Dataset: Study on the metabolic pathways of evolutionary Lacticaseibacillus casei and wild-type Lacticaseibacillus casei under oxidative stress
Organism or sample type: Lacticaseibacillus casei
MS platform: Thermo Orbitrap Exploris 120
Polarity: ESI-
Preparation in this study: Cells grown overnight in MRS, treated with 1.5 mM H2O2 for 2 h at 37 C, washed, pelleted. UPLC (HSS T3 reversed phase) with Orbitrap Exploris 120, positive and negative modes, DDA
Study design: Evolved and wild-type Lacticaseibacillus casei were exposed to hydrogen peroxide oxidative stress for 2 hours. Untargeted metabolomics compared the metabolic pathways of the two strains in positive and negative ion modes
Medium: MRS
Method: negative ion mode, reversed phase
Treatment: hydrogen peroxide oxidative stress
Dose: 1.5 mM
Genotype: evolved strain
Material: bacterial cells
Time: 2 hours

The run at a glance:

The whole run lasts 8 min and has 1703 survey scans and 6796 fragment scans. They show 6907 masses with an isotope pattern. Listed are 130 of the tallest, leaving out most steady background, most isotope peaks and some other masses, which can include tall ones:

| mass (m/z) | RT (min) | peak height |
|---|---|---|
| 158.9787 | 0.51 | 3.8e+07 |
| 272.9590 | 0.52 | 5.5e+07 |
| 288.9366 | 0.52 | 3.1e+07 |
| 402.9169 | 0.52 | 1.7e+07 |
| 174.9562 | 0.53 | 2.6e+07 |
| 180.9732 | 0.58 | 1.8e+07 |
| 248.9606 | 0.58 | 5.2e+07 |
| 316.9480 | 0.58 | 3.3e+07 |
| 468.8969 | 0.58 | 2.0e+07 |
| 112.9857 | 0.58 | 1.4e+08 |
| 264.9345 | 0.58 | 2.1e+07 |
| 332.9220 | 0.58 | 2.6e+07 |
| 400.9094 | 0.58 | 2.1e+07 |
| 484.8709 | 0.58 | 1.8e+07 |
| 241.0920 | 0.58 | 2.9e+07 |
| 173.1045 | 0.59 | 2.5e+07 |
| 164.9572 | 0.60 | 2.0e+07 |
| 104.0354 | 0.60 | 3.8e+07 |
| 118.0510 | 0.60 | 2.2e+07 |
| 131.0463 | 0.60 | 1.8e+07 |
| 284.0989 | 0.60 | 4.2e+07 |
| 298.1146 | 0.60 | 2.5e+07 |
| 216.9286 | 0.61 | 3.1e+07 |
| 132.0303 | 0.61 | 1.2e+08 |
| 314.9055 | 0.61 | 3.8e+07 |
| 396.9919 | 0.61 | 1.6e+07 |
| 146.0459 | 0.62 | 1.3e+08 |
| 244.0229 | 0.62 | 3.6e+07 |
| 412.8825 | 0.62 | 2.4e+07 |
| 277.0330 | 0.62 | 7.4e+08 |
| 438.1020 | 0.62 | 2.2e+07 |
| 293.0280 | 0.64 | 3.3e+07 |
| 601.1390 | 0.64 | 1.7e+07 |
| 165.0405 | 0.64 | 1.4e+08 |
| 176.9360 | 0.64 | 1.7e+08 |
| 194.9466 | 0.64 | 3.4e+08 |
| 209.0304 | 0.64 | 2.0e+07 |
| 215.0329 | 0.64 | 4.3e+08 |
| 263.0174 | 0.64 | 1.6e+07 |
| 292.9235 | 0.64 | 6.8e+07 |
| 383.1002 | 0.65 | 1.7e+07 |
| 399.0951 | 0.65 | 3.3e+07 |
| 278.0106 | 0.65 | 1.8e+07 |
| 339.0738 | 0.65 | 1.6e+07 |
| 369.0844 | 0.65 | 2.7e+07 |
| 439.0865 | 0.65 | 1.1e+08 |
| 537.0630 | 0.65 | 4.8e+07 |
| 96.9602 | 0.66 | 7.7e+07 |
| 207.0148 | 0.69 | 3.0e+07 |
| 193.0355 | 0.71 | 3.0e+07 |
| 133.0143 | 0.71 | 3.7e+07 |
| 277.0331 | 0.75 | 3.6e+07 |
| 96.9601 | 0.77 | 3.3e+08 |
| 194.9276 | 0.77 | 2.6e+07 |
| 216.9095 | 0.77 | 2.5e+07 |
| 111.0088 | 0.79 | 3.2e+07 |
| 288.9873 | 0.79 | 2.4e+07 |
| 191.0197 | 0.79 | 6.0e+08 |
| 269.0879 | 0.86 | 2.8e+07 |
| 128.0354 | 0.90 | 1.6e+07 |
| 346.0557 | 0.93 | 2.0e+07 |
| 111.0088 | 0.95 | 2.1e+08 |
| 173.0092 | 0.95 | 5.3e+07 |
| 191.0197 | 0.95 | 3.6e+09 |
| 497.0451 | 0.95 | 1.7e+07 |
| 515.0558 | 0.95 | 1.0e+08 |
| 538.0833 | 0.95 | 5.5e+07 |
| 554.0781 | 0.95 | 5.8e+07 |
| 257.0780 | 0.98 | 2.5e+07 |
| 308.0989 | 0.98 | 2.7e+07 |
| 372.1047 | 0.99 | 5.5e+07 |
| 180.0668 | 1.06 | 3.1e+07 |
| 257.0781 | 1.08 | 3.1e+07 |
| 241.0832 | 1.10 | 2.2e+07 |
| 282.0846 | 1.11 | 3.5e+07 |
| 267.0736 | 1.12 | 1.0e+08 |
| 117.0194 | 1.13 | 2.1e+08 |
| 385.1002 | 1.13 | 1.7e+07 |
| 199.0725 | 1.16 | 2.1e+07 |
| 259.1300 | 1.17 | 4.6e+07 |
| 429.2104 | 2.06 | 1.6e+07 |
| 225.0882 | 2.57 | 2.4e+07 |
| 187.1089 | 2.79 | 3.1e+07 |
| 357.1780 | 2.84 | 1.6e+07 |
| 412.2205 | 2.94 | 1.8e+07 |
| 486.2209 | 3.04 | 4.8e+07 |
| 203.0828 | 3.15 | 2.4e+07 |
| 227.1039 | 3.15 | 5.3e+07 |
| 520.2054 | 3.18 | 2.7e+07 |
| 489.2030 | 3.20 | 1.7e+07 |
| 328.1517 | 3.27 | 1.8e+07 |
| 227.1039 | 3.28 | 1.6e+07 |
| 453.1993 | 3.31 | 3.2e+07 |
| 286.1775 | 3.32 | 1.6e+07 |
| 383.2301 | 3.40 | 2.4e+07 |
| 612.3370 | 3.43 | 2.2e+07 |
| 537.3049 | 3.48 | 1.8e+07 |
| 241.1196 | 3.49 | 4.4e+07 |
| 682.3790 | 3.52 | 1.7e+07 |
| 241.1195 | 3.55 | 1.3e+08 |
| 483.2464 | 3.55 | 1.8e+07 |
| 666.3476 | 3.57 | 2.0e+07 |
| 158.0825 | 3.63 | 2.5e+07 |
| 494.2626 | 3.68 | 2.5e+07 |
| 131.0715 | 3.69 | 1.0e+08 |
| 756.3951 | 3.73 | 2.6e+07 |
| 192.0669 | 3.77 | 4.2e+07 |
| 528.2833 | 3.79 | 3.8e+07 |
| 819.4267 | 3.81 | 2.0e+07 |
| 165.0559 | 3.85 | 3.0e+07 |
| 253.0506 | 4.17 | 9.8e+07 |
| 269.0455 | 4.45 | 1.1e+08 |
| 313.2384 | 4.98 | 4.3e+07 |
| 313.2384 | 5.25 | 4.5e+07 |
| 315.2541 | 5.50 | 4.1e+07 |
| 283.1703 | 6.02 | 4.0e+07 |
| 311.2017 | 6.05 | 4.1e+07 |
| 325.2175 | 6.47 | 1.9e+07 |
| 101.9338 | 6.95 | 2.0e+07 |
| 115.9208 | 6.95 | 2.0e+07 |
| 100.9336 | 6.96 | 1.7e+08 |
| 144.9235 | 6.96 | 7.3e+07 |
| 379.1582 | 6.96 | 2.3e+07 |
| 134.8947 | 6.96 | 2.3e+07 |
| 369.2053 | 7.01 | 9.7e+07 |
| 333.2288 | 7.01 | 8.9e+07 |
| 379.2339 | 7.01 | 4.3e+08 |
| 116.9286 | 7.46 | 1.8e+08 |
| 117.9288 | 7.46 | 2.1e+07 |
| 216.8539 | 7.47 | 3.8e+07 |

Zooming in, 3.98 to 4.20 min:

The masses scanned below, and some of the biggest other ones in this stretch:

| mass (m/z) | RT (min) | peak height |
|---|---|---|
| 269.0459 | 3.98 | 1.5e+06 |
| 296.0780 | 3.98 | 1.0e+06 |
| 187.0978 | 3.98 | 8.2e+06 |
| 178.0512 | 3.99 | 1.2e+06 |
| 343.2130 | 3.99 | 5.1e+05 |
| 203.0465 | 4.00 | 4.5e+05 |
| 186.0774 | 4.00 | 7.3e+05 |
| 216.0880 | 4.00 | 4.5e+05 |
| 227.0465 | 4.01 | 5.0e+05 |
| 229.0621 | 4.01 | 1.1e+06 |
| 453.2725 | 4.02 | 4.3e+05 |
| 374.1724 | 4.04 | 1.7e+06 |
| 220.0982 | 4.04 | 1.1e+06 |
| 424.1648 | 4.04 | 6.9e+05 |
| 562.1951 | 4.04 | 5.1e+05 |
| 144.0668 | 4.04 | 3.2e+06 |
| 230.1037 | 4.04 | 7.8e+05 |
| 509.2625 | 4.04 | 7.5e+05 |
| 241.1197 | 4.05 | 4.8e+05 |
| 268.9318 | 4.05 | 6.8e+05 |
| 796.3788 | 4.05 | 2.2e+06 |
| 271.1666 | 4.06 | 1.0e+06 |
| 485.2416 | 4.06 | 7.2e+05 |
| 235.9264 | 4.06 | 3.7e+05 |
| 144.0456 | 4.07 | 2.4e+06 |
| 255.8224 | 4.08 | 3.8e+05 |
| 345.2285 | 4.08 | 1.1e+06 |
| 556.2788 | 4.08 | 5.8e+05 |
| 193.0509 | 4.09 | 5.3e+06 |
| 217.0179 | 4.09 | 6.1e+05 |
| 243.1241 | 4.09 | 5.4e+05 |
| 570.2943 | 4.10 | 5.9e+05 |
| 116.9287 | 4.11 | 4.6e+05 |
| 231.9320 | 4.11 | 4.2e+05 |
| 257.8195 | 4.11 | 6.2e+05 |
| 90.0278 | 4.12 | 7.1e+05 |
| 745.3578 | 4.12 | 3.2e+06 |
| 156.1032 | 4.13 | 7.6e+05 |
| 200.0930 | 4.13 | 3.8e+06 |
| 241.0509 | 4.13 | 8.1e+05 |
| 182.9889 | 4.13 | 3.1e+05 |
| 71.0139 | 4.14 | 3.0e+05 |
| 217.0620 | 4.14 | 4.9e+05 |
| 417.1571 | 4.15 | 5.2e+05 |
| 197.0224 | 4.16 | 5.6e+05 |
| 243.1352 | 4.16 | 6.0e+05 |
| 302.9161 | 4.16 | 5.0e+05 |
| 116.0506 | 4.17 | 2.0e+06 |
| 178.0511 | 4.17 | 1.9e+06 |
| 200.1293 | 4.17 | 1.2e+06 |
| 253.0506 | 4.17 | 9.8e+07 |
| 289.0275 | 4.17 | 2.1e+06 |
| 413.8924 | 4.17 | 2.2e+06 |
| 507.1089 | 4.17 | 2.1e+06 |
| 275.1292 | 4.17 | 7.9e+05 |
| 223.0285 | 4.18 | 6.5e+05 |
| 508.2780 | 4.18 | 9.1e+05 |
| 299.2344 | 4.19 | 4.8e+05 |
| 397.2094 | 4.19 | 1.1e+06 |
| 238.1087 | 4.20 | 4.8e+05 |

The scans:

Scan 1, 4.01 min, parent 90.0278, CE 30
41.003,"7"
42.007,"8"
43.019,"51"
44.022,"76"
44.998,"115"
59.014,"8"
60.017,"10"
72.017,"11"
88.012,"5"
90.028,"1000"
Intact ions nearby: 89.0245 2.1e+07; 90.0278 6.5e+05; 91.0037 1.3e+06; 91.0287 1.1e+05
The ion is C3H5O3-. The selected precursor is its M+1 isotope peak. Estimated probability 0.98.

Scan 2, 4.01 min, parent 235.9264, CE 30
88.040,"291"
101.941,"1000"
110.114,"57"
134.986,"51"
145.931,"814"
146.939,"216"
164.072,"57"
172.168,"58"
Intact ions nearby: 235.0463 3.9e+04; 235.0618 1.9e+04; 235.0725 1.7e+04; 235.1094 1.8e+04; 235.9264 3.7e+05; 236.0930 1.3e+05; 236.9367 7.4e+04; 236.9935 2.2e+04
Reads as inorganic or metal-containing ion. Estimated probability 0.80.

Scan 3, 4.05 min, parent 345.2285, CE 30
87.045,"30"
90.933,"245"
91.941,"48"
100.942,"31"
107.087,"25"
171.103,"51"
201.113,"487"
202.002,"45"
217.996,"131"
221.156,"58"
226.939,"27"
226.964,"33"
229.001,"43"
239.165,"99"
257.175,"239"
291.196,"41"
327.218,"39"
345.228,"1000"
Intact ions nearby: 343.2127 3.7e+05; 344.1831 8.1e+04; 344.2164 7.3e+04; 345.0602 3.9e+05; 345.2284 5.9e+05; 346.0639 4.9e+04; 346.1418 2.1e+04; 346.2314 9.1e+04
Tentatively the lipid FA 18:1;O4 (C18H34O6, [M-H]-). Estimated probability 0.62.
Peaks:
- 87.045 C4H7O2-
- 107.087 C8H11-
- 171.103 C9H15O3-
- 201.113 C10H17O4-
- 239.165 C14H23O3-
- 257.175 C14H25O4- (C4H8O2 lost)
- 327.218 C18H31O5- (H2O lost)
- 345.228 C18H33O6- precursor

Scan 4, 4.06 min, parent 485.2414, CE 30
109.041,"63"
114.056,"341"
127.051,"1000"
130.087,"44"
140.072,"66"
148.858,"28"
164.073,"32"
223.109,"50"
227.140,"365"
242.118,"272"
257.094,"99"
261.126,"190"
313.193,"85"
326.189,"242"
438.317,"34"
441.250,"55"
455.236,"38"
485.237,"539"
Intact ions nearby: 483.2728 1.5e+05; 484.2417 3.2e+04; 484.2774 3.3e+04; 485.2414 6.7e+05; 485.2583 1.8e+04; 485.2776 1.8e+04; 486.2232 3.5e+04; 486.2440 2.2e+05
Low-mass fragments fit 140.072 C7H10NO2-, 127.051 C5H7N2O2-, 114.056 C5H8NO2-.

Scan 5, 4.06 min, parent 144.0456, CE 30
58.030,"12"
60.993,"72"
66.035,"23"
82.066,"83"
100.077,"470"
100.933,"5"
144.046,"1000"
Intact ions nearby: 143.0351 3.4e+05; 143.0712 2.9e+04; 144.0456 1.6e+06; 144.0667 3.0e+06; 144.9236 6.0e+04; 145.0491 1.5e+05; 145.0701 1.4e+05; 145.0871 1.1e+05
Tentative composition C9H6NO-. The spectrum may be mixed.

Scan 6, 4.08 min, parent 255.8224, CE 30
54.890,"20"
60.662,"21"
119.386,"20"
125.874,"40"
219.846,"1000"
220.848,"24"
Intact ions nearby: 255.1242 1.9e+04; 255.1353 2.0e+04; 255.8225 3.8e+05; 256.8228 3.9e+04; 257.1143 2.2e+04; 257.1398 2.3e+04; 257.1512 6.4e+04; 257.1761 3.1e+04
Reads as inorganic or metal-containing ion. This scan alone may not settle the call. Estimated probability 0.78.

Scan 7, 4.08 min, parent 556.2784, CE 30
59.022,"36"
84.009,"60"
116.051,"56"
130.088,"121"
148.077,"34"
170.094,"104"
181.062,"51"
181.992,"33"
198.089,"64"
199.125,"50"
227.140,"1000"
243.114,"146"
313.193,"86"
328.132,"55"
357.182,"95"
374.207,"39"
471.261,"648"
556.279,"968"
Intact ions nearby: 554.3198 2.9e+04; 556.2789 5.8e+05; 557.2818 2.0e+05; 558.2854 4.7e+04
Likely formula C28H39N5O7 ([M-H]-, ion C28H38N5O7-). Estimated probability 0.84.
Structure candidates for C28H39N5O7 [M-H]-, most likely first:
- 6% CC(C)CC(NC(=O)C1CCCN1C(=O)C(Cc1ccccc1)NC(=O)C1CCCN1C(=O)CNC=O)C(=O)O (in silico)
- 4% CCC(C)C(NC(=O)C1CCCN1C(=O)C(Cc1ccccc1)NC(=O)C1CCCN1C(=O)CNC=O)C(=O)O (in silico)
- 90% other
Peaks:
- 84.009 C3H2NO2-
- 116.051 C8H6N-
- 130.088 C6H12NO2-
- 170.094 C7H12N3O2-
- 181.062 C8H9N2O3-
- 198.089 C8H12N3O3-
- 199.125 C13H15N2-
- 227.140 C11H19N2O3-
- 243.114 C14H15N2O2-
- 313.193 C19H25N2O2-
- 357.182 C20H25N2O4-
- 471.261 C25H35N4O5- (C3H3NO2 lost)
- 556.279 C28H38N5O7- precursor

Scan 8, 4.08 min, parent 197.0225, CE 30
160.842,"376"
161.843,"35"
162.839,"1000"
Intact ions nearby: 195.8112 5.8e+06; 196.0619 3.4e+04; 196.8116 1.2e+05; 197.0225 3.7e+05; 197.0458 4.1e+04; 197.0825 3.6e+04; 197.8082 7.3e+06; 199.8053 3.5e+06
Reads as inorganic or metal-containing ion. Estimated probability 0.80. The spectrum may be mixed.

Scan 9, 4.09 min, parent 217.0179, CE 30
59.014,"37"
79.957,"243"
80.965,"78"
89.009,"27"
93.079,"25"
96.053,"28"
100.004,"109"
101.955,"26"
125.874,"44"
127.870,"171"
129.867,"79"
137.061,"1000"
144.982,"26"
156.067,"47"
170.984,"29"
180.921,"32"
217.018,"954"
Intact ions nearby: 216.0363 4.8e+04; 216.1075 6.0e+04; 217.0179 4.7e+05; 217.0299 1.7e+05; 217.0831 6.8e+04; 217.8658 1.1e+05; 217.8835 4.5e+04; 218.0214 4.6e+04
Likely formula C8H10O5S ([M-H]-, ion C8H9O5S-). Estimated probability 0.99.
Structure candidates for C8H10O5S [M-H]-, most likely first:
- 22% Tyrosol 4-sulfate, O=S(=O)(O)Oc1ccc(CCO)cc1
- 6% (5-ethyl-2-hydroxyphenyl)oxidanesulfonic acid, CCc1ccc(O)c(OS(=O)(=O)O)c1
- 3% 2-(methoxymethyl)phenyl hydrogen sulfate, COCc1ccccc1OS(=O)(=O)O
- 69% other
Peaks:
- 80.965 HO3S-
- 137.061 C8H9O2- (SO3 lost)
- 217.018 C8H9O5S- precursor

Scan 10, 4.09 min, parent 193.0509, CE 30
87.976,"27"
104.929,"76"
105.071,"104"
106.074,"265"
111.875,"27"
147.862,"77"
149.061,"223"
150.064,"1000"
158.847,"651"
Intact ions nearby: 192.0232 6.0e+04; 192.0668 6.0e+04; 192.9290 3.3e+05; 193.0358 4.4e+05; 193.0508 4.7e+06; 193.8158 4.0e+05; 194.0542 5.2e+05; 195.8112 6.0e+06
Likely formula C10H10O4 ([M-H]-, ion C10H9O4-). Some main peaks are unassigned, so the spectrum may be mixed.

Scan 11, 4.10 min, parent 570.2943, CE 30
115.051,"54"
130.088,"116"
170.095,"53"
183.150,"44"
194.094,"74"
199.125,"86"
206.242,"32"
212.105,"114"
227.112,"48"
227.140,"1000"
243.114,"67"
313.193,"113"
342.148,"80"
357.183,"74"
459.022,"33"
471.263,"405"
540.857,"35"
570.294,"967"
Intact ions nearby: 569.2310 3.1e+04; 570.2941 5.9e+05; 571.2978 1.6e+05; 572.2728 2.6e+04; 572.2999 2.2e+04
Likely formula C29H41N5O7 ([M-H]-, ion C29H40N5O7-). Estimated probability 1.00.
Peaks:
- 115.051 C4H7N2O2-
- 130.088 C6H12NO2-
- 183.150 C10H19N2O-
- 194.094 C9H12N3O2-
- 199.125 C13H15N2-
- 212.105 C9H14N3O3-
- 227.140 C11H19N2O3-
- 243.114 C14H15N2O2-
- 357.183 C20H25N2O4-
- 471.263 C25H35N4O5- (C4H5NO2 lost)
- 570.294 C29H40N5O7- precursor

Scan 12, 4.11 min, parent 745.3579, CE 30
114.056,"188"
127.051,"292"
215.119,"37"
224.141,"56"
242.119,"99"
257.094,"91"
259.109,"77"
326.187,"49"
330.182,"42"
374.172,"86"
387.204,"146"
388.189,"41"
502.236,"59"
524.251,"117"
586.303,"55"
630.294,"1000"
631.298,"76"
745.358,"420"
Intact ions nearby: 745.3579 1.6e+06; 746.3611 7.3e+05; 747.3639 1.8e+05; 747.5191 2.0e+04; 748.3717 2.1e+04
Likely formula C39H50N6O9 ([M-H]-, ion C39H49N6O9-). Estimated probability 0.82.
Peaks:
- 114.056 C5H8NO2-
- 127.051 C5H7N2O2-
- 224.141 C11H18N3O2-
- 242.119 C15H16NO2-
- 257.094 C14H13N2O3-
- 259.109 C14H15N2O3-
- 326.187 C19H24N3O2-
- 330.182 C18H24N3O3-
- 374.172 C19H24N3O5-
- 524.251 C27H34N5O6-
- 630.294 C34H40N5O7-
- 745.358 C39H49N6O9- precursor

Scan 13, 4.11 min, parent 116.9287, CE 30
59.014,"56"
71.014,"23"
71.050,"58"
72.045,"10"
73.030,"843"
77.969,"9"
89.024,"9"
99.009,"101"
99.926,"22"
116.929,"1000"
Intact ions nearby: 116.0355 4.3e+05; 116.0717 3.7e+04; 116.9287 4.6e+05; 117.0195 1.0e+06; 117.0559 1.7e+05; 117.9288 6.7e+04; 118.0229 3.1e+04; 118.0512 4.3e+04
No confident match or formula. The spectrum may be mixed.

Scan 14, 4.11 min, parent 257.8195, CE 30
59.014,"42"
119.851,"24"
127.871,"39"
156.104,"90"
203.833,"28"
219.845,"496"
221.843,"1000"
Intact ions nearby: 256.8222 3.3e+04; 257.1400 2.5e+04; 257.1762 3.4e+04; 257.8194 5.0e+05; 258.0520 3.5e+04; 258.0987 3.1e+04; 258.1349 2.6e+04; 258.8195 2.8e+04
Reads as inorganic or metal-containing ion. Estimated probability 0.80.

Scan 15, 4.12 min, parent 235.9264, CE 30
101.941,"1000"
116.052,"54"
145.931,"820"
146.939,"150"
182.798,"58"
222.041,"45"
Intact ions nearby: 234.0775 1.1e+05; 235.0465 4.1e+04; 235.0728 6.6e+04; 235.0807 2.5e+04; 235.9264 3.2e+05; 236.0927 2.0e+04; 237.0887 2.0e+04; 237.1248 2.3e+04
Reads as inorganic or metal-containing ion. Estimated probability 0.80.

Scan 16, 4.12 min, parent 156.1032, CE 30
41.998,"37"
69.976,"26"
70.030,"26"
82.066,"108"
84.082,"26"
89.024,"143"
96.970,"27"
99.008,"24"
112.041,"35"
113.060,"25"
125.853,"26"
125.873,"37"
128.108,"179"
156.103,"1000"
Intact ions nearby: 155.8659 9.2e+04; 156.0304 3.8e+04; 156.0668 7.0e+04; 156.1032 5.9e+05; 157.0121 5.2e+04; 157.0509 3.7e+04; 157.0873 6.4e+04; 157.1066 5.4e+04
The ion is C8H14NO2-. Estimated probability 1.00.
Peaks:
- 41.998 CNO-
- 70.030 C3H4NO- (C5H10O lost)
- 82.066 C5H8N- (C3H6O2 lost)
- 84.082 C5H10N- (C3H4O2 lost)
- 112.041 C5H6NO2- (C3H8 lost)
- 113.060 C6H9O2- (C2H5N lost)
- 128.108 C7H14NO- (CO lost)
- 156.103 C8H14NO2- precursor

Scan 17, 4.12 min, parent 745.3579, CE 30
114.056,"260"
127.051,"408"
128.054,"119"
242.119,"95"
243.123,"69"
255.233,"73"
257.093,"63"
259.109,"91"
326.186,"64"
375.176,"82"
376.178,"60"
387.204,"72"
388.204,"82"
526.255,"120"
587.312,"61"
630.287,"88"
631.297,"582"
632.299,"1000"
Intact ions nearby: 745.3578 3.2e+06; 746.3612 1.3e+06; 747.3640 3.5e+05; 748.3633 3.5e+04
Likely formula C39H50N6O9 ([M-H]-, ion C39H49N6O9-). This scan alone may not settle the call. Estimated probability 0.77.
Peaks:
- 114.056 C5H8NO2-
- 127.051 C5H7N2O2-
- 242.119 C15H16NO2-
- 243.123 C12H19O5-
- 255.233 C16H31O2-
- 257.093 C14H13N2O3-
- 259.109 C14H15N2O3-
- 375.176 C28H23O-
- 376.178 C21H22N5O2-
- 387.204 C20H27N4O4-
- 587.312 C35H43N2O6-
- 632.299 C35H42N3O8-

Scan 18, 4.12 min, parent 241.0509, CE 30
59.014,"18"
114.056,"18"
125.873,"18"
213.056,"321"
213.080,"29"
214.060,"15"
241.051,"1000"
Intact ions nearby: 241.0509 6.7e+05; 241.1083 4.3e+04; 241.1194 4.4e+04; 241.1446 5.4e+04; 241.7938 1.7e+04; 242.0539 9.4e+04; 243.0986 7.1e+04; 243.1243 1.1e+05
Likely formula C14H10O4 ([M-H]-, ion C14H9O4-). Estimated probability 0.98.
Structure candidates for C14H10O4 [M-H]-, most likely first:
- 13% O=C1CCC(=O)c2c1c(O)c1ccccc1c2O
- 7% CC=Cc1cc2c(o1)C(=O)c1cc(C)oc1C2=O
- 5% 2-ethyl-6-hydroxybenzo[g][1]benzofuran-4,5-dione, CCc1cc2c(o1)-c1cccc(O)c1C(=O)C2=O
- 75% other
Peaks:
- 59.014 C2H3O2-
- 213.056 C13H9O3- (CO lost)
- 241.051 C14H9O4- precursor

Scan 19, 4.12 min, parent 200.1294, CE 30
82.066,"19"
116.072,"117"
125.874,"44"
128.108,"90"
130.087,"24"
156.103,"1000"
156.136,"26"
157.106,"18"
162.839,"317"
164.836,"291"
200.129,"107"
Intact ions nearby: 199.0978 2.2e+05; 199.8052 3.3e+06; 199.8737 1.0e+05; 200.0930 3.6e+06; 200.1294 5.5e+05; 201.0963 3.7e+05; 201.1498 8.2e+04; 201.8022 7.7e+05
Likely formula C10H19NO3 ([M-H]-, ion C10H18NO3-). Estimated probability 0.92. Likely class: Carboxylic acids and derivatives.
Peaks:
- 116.072 C5H10NO2- (C5H8O lost)
- 128.108 C7H14NO- (C3H4O2 lost)
- 156.103 C8H14NO2- (C2H4O lost)
- 200.129 C10H18NO3- precursor

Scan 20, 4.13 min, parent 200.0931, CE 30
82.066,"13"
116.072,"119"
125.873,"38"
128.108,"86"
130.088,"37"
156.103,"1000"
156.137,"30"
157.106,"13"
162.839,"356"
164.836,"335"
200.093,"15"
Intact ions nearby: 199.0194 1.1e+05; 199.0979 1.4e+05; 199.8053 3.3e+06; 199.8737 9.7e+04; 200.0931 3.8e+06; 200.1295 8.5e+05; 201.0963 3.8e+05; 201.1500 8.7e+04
Likely formula C9H15NO4 ([M-H]-, ion C9H14NO4-). Estimated probability 0.98.
Peaks:
- 116.072 C5H10NO2- (C4H4O2 lost)
- 128.108 C7H14NO- (C2O3 lost)
- 156.103 C8H14NO2- (CO2 lost)
- 200.093 C9H14NO4- precursor

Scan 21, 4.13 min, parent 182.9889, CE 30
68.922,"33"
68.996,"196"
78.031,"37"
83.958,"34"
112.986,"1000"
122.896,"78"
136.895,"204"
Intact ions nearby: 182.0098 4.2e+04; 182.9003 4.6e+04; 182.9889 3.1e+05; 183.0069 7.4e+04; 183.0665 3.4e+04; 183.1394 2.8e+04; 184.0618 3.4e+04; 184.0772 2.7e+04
Reads as inorganic or metal-containing ion. Estimated probability 0.80.

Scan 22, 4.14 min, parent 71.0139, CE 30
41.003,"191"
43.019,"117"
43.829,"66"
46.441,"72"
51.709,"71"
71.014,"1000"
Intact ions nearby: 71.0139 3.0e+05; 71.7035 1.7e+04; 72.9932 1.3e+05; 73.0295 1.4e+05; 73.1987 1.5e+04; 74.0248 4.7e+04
[M-H]- of C3H4O2; best candidate, uncertain: Acrylic acid, C=CC(=O)O. Estimated probability 0.59.
Structure candidates for C3H4O2 [M-H]-, most likely first:
- 59% Acrylic acid, C=CC(=O)O
- 41% other
Peaks:
- 41.003 C2HO- (CH2O lost)
- 43.019 C2H3O- (CO lost)
- 71.014 C3H3O2- precursor

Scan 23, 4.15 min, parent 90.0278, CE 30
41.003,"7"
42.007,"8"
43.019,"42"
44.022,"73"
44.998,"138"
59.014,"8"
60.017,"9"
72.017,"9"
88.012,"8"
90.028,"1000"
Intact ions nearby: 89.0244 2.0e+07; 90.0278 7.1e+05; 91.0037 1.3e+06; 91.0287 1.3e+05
The ion is C3H5O3-. The selected precursor is its M+1 isotope peak. Estimated probability 0.98.

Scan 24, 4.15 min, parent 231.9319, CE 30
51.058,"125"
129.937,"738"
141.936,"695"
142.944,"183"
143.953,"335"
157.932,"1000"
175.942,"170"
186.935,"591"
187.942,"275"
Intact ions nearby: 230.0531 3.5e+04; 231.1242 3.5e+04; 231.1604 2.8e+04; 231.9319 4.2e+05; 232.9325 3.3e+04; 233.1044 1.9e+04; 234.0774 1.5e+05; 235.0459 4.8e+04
Reads as inorganic or metal-containing ion. Estimated probability 0.80.

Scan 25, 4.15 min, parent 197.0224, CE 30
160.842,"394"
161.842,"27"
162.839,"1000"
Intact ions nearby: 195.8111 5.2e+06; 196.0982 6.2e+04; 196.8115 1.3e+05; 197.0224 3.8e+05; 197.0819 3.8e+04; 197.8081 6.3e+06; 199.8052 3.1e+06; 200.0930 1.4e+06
Reads as inorganic or metal-containing ion. Estimated probability 0.80. The spectrum may be mixed.

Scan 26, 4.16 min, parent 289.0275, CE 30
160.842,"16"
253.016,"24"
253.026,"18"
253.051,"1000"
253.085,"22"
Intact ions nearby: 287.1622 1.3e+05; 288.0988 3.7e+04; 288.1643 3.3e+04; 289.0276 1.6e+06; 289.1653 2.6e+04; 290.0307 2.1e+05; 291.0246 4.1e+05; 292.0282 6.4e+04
Likely formula C15H10O4 ([M+Cl]-, ion C15H10ClO4-). Estimated probability 0.92.
Structure candidates for C15H10O4 [M+Cl]-, most likely first:
- 13% Chrysin, O=c1cc(-c2ccccc2)oc2cc(O)cc(O)c12
- 87% other
Peaks:
- 253.051 C15H9O4- (HCl lost)

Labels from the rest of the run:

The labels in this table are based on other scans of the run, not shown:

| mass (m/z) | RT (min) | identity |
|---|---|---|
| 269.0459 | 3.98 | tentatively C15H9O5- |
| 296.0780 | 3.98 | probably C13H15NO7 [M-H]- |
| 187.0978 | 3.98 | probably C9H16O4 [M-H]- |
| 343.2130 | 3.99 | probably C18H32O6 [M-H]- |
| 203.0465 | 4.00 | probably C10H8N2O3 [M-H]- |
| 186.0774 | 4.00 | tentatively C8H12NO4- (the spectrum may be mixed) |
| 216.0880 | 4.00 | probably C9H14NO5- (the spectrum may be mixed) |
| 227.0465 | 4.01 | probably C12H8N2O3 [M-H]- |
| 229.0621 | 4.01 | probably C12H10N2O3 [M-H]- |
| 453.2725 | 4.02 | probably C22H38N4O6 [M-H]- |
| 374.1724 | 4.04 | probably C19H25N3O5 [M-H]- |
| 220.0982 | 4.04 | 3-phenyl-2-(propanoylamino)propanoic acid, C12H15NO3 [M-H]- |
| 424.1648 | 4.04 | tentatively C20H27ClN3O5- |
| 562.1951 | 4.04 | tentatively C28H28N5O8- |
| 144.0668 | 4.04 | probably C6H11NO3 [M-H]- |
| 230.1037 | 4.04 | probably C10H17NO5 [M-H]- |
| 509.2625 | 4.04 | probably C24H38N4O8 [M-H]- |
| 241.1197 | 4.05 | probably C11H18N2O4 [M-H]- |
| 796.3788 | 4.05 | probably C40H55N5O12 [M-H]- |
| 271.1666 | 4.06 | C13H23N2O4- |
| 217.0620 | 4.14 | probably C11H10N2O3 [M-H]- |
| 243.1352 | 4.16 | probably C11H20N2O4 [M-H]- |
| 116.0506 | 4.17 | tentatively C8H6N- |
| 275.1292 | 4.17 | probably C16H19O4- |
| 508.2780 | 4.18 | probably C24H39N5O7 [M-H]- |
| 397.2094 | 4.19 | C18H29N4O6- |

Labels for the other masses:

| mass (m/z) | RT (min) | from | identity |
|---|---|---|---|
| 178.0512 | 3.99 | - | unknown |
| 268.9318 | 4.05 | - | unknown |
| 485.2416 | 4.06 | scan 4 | unknown |
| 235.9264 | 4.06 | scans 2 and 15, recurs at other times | probably an inorganic or metal-containing ion (perhaps background, or a peak's tail) |
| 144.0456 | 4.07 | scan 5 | tentatively C9H6NO- (the spectrum may be mixed) |
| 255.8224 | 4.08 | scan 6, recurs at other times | probably an inorganic or metal-containing ion (perhaps background, or a peak's tail) |
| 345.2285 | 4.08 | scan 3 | tentatively FA 18:1;O4, C18H34O6 [M-H]- |
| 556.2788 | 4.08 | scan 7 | probably C28H39N5O7 [M-H]- |
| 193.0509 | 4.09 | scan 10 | probably C10H10O4 [M-H]- (the spectrum may be mixed) |
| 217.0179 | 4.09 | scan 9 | probably C8H10O5S [M-H]- |
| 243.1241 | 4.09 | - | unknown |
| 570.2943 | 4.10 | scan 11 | probably C29H41N5O7 [M-H]- |
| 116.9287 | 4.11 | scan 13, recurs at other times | unknown (perhaps background, or a peak's tail) |
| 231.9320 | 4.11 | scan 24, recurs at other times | probably an inorganic or metal-containing ion (perhaps background, or a peak's tail) |
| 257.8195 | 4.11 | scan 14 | probably an inorganic or metal-containing ion |
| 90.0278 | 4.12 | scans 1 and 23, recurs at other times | perhaps an isotope peak of C3H5O3- (perhaps background, or a peak's tail) |
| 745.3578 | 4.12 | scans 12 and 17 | probably C39H50N6O9 [M-H]- |
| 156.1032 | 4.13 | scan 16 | C8H14NO2- |
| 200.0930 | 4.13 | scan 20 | probably C9H15NO4 [M-H]- |
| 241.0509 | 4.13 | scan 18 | probably C14H10O4 [M-H]- |
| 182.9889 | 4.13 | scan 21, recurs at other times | probably an inorganic or metal-containing ion (perhaps background, or a peak's tail) |
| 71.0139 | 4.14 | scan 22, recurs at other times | tentatively Acrylic acid, C3H4O2 [M-H]- (perhaps background, or a peak's tail) |
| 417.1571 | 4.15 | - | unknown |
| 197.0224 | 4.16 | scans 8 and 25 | probably an inorganic or metal-containing ion |
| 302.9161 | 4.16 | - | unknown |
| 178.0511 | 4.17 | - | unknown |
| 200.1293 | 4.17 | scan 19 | probably C10H19NO3 [M-H]- |
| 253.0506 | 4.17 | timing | probably [M-H]- of the molecule that gives 289.0275 (C15H10O4) |
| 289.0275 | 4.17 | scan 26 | probably C15H10O4 [M+Cl]- |
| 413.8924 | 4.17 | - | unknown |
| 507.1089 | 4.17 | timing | probably [2M-H]- of the molecule that gives 289.0275 (C15H10O4) |
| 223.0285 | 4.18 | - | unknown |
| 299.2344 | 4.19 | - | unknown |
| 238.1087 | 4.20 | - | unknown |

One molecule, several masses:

- At 4.17 min, 3 masses probably come from one molecule, C15H10O4: 289.0275 [M+Cl]-, 253.0506 [M-H]- and 507.1089 [2M-H]-.